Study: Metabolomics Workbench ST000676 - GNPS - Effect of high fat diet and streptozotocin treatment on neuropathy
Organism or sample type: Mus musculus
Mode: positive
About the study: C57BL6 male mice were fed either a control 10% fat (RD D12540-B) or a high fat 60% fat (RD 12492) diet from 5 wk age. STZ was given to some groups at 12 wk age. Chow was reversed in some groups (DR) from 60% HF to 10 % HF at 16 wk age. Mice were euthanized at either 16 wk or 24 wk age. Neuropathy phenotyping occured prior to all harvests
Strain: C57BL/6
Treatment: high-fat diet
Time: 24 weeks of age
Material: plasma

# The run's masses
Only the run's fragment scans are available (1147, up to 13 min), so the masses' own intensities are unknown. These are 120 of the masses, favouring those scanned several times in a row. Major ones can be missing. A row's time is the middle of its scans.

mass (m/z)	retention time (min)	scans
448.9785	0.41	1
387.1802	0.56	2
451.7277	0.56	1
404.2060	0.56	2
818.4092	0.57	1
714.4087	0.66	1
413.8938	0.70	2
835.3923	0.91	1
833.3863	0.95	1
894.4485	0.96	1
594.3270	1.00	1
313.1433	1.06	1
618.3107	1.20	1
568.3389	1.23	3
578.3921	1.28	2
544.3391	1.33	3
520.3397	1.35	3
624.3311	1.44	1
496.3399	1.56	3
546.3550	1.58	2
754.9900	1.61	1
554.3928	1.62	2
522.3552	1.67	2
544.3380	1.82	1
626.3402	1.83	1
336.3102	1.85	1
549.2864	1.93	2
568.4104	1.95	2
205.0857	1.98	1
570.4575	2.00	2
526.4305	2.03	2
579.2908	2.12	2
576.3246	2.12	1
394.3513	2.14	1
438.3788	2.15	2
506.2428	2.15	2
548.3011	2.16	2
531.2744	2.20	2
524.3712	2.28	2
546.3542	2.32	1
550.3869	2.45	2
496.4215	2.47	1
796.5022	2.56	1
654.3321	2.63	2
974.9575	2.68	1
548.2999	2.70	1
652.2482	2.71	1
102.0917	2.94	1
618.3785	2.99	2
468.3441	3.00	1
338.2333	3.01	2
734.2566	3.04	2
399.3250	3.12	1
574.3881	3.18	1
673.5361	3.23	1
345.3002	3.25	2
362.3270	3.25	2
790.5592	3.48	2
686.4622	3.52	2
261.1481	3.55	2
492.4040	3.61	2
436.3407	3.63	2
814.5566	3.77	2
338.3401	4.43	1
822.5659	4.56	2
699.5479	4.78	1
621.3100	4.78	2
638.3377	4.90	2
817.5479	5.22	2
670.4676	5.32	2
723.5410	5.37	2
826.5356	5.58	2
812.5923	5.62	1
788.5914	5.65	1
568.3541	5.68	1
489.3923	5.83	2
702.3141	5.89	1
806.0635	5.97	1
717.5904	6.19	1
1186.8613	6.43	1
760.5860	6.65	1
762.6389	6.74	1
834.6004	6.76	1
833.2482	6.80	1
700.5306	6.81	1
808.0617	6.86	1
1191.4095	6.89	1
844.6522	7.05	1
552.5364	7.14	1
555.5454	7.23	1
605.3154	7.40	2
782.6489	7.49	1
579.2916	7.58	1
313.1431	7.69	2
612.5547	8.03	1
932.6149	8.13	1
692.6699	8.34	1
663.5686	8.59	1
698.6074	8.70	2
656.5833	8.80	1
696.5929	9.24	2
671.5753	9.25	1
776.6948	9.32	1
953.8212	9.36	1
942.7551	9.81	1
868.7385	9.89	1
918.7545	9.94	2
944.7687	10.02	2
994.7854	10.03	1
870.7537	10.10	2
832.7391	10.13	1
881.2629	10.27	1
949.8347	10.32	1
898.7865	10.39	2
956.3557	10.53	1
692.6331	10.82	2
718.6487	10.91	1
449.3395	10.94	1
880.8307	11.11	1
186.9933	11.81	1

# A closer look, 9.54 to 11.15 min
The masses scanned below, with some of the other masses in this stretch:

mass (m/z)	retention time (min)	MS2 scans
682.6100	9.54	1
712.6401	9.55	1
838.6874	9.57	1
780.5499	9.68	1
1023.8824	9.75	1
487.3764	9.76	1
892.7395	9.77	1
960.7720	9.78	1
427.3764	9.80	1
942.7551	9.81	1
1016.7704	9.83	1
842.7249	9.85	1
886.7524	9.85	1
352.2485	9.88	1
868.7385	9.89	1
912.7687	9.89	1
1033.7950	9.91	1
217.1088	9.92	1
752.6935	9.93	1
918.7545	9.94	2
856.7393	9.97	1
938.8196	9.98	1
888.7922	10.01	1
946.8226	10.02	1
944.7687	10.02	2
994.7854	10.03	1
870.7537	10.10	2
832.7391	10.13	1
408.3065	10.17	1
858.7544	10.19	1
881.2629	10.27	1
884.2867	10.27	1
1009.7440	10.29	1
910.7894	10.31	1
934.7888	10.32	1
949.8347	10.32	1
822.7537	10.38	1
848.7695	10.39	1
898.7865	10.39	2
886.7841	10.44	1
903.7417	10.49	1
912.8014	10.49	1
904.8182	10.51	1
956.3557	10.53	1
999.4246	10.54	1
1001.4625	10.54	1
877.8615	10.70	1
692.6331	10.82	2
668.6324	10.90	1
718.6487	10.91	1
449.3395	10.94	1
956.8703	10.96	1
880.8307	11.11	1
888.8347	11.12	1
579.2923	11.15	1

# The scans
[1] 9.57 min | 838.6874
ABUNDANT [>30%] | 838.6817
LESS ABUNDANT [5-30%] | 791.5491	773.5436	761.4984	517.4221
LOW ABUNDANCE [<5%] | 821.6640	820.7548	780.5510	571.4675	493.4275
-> Level 4: C53H92NO6+.
Annotated peaks:
  838.6817 precursor
  821.6640 C53H89O6+ (NH3 lost)
  517.4221 C33H57O4+

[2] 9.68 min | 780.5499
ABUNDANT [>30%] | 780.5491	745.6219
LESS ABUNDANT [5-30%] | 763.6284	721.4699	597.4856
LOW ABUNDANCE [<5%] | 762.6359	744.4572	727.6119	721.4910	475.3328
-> Best ion formula, uncertain: C44H79NO8P+. A better scan would help confirm this.

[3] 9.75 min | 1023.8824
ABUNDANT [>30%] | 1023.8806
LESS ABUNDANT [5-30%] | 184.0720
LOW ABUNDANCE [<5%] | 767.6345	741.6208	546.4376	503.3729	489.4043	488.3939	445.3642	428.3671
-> C61H120N2O7P+; most likely C61H119N2O7P as [M+H]+. No structure assigned.
Chance of each structure for C61H119N2O7P [M+H]+:
  8% CCCCCCC=CCCCCCCCCCC(=O)OC(C=CCCCCCCCCCCC)C(COP(=O)([O-])OCC[N+](C)(C)C)NC(=O)CCCCCCCCCCCCCCCCCCCCC
  5% CCCCCCC=CCCCCCCCCCC(=O)OC(C=CCCCCCCCCCCCCC)C(COP(=O)([O-])OCC[N+](C)(C)C)NC(=O)CCCCCCCCCCCCCCCCCCC
  87% other
Annotated peaks:
  1023.8806 precursor
  767.6345 C46H88O6P+
  184.0720 C5H15NO4P+

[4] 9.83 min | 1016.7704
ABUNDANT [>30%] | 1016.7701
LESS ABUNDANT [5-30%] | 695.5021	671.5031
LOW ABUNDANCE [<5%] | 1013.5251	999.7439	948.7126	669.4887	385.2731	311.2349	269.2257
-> C67H102NO6+; most likely C67H98O6 as [M+NH4]+. No structure assigned. Likely class: Glycerolipids.
Annotated peaks:
  1016.7701 precursor
  999.7439 C67H99O6+ (NH3 lost)
  948.7126 C62H94NO6+ (C5H8 lost)
  695.5021 C47H67O4+
  671.5031 C45H67O4+
  385.2731 C25H37O3+

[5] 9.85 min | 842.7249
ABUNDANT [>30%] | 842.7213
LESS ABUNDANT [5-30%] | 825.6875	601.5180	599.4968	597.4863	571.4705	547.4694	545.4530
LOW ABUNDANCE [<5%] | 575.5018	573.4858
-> Composition C53H96NO6+; not identified further. Likely class: Glycerolipids.
Annotated peaks:
  842.7213 precursor
  601.5180 C39H69O4+
  597.4863 C39H65O4+
  575.5018 C37H67O4+
  573.4858 C37H65O4+
  571.4705 C37H63O4+
  547.4694 C35H63O4+
  545.4530 C35H61O4+

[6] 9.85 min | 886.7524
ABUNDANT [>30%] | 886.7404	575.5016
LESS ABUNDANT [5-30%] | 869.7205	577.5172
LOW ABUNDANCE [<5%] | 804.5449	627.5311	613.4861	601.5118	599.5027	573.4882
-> Best ion formula, uncertain: C55H100NO7+.
Annotated peaks:
  886.7404 precursor
  869.7205 C55H97O7+ (NH3 lost)
  613.4861 C39H65O5+
  577.5172 C37H69O4+
  575.5016 C37H67O4+

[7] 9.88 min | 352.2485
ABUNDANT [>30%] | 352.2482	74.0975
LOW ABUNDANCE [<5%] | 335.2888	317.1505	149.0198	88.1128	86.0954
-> Composition C20H34NO4+; not identified further. A better scan would help confirm this.

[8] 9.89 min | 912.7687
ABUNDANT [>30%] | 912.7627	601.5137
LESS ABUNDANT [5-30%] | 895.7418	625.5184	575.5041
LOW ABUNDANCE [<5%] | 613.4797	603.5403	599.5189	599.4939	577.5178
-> Composition C57H102NO7+; not identified further.

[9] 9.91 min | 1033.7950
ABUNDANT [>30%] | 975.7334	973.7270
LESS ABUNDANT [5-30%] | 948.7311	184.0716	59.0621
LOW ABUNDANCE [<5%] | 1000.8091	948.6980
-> Composition C67H105N2O6+; not identified further. Another ion of the same compound would help confirm this.
Annotated peaks:
  975.7334 C64H97NO6+•
  973.7270 C65H97O6+ (C2H8N2 lost)

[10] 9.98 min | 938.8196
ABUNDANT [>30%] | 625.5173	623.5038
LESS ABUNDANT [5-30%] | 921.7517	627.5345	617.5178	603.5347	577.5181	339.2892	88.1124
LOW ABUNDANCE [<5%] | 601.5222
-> C60H108NO6+; most likely C60H104O6 as [M+NH4]+. No structure assigned. Likely class: Glycerolipids.
Annotated peaks:
  627.5345 C41H71O4+
  625.5173 C41H69O4+
  623.5038 C41H67O4+
  617.5178 C39H69O5+
  603.5347 C39H71O4+
  577.5181 C37H69O4+
  339.2892 C21H39O3+

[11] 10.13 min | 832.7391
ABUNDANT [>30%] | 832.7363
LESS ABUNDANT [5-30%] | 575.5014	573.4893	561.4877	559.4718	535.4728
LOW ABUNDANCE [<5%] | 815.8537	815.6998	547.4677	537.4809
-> Composition C52H98NO6+; not identified further. Likely class: Glycerolipids.
Annotated peaks:
  832.7363 precursor
  575.5014 C37H67O4+
  573.4893 C37H65O4+
  561.4877 C36H65O4+
  559.4718 C36H63O4+
  535.4728 C34H63O4+

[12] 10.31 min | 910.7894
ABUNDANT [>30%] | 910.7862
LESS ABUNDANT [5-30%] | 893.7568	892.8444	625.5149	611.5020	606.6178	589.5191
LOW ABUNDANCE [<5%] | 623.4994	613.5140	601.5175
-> Composition C58H104NO6+; not identified further. Likely class: Glycerolipids.
Annotated peaks:
  910.7862 precursor
  893.7568 C58H101O6+ (NH3 lost)
  625.5149 C41H69O4+
  623.4994 C41H67O4+
  611.5020 C40H67O4+
  606.6178 C40H80NO2+
  601.5175 C39H69O4+
  589.5191 C38H69O4+

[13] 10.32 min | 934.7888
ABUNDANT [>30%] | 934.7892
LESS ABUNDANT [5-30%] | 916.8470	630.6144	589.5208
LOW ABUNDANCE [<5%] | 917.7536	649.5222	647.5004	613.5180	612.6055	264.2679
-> Composition C60H104NO6+; not identified further. Likely class: Glycerolipids.
Annotated peaks:
  934.7892 precursor
  917.7536 C60H101O6+ (NH3 lost)
  649.5222 C43H69O4+
  647.5004 C43H67O4+
  630.6144 C42H80NO2+
  613.5180 C40H69O4+
  612.6055 C42H78NO+
  589.5208 C38H69O4+
  264.2679 C18H34N+

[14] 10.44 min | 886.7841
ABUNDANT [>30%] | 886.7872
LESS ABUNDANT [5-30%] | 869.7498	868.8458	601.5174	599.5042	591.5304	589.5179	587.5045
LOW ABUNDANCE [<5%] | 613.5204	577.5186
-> Composition C56H104NO6+; not identified further. Likely class: Glycerolipids.
Annotated peaks:
  886.7872 precursor
  613.5204 C40H69O4+
  601.5174 C39H69O4+
  599.5042 C39H67O4+
  591.5304 C38H71O4+
  589.5179 C38H69O4+
  587.5045 C38H67O4+
  577.5186 C37H69O4+

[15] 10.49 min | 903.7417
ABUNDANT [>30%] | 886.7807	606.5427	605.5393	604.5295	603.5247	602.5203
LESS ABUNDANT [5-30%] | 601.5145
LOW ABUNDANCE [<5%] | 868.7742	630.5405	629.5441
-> Composition C57H100NaO6+; not identified further. Another ion of the same compound would help confirm this.

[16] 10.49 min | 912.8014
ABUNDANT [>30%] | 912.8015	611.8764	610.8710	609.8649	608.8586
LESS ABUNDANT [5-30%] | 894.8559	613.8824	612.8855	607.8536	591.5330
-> Best ion formula, uncertain: C58H106NO6+. Much of the strong signal is not assigned to this ion.

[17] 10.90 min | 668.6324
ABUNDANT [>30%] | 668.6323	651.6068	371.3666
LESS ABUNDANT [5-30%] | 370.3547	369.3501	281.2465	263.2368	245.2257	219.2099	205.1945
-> C45H82NO2+; most likely C45H78O2 as [M+NH4]+. No structure assigned. Likely class: Steroids and steroid derivatives.
Chance of each structure for C45H78O2 [M+NH4]+:
  43% CCCCCC=CCC=CCCCCCCCC(=O)OC1CCC2(C)C(CCC3C2CCC2(C)C(C(C)CCCC(C)C)CCC32)C1
  11% CCCCCC=CCC=CCCCCCCCC(=O)OCC(C)CCCC(C)C1CCC2C3CCC4CCCCC4(C)C3CCC12C
  3% CCCCCC=CCC=CCCCCCCCC(=O)OC1CCCC2CCC3C4CCC(C(C)CCCC(C)C)C4(C)CCC3C21C
  3% CCC=CCCC=CCCCCCCCCCC(=O)OC1CCC2C(CCC3C2CCC2C(C(C)CCC(CC)C(C)C)CCC23)C1
  40% other
Annotated peaks:
  668.6323 precursor
  651.6068 C45H79O2+ (NH3 lost)
  371.3666 C27H47+
  369.3501 C27H45+
  281.2465 C18H33O2+
  263.2368 C18H31O+
  245.2257 C18H29+
  219.2099 C16H27+
  205.1945 C15H25+

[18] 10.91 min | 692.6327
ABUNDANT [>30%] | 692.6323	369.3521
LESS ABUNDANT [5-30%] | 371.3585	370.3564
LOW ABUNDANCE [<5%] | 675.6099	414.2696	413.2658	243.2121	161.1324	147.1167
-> CE 20:3, C47H78O2, [M+NH4]+; cholesteryl ester by its class-specific fragments.
Annotated peaks:
  692.6323 precursor
  369.3521 C27H45+

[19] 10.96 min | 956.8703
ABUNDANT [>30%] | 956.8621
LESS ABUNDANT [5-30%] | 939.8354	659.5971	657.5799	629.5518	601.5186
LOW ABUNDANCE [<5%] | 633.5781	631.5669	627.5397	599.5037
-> Composition C61H114NO6+; not identified further. Likely class: Glycerolipids.
Annotated peaks:
  956.8621 precursor
  939.8354 C61H111O6+ (NH3 lost)
  659.5971 C43H79O4+
  657.5799 C43H77O4+
  633.5781 C41H77O4+
  631.5669 C41H75O4+
  629.5518 C41H73O4+
  601.5186 C39H69O4+
  599.5037 C39H67O4+

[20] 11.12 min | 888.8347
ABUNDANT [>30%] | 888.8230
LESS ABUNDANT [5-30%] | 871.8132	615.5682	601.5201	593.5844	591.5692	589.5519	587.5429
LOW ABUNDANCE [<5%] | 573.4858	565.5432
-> Best ion formula, uncertain: C57H110NO5+.
Annotated peaks:
  871.8132 C57H107O5+ (NH3 lost)
  615.5682 C41H75O3+
  593.5844 C39H77O3+
  591.5692 C39H75O3+
  589.5519 C39H73O3+
  587.5429 C39H71O3+

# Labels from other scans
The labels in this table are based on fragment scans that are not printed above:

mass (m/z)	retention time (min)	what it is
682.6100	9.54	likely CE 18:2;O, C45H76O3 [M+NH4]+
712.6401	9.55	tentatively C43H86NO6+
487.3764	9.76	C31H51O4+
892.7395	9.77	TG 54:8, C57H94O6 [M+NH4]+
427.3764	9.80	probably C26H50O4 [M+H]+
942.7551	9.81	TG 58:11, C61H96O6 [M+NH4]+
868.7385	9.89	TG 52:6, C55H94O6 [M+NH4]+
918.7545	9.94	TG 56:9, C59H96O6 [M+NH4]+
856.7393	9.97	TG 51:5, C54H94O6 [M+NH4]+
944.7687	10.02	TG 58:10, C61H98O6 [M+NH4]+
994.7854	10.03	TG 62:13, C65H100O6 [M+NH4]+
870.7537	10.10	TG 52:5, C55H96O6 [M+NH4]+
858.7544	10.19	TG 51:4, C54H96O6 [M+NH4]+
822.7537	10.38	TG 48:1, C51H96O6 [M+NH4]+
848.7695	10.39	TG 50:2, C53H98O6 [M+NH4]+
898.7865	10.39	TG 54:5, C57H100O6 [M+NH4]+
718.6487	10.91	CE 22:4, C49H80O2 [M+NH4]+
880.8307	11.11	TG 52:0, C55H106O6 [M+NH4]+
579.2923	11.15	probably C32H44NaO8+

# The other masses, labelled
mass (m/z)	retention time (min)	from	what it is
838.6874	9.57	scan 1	C53H92NO6+
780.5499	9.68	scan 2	tentatively C44H79NO8P+
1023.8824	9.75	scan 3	probably C61H119N2O7P [M+H]+
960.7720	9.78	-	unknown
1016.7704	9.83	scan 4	probably C67H98O6 [M+NH4]+
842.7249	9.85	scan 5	C53H96NO6+
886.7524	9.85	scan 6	tentatively C55H100NO7+
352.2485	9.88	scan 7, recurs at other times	probably C20H34NO4+ (perhaps background, or a peak's tail)
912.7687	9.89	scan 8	probably C57H102NO7+
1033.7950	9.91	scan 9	probably C67H105N2O6+
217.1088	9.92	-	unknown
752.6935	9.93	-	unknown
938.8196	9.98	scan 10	probably C60H104O6 [M+NH4]+
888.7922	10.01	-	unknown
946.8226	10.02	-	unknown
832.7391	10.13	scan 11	C52H98NO6+
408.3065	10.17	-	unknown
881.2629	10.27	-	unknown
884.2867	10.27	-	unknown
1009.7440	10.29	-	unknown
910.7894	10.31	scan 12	C58H104NO6+
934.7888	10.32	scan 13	C60H104NO6+
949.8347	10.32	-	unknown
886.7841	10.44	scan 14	C56H104NO6+
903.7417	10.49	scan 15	probably C57H100NaO6+
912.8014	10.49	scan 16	tentatively C58H106NO6+ (the spectrum may be mixed)
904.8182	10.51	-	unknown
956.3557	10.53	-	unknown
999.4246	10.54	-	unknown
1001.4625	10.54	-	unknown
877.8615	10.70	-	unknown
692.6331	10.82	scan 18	CE 20:3, C47H78O2 [M+NH4]+
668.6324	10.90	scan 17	probably C45H78O2 [M+NH4]+
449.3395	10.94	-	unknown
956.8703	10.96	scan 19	C61H114NO6+
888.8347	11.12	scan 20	tentatively C57H110NO5+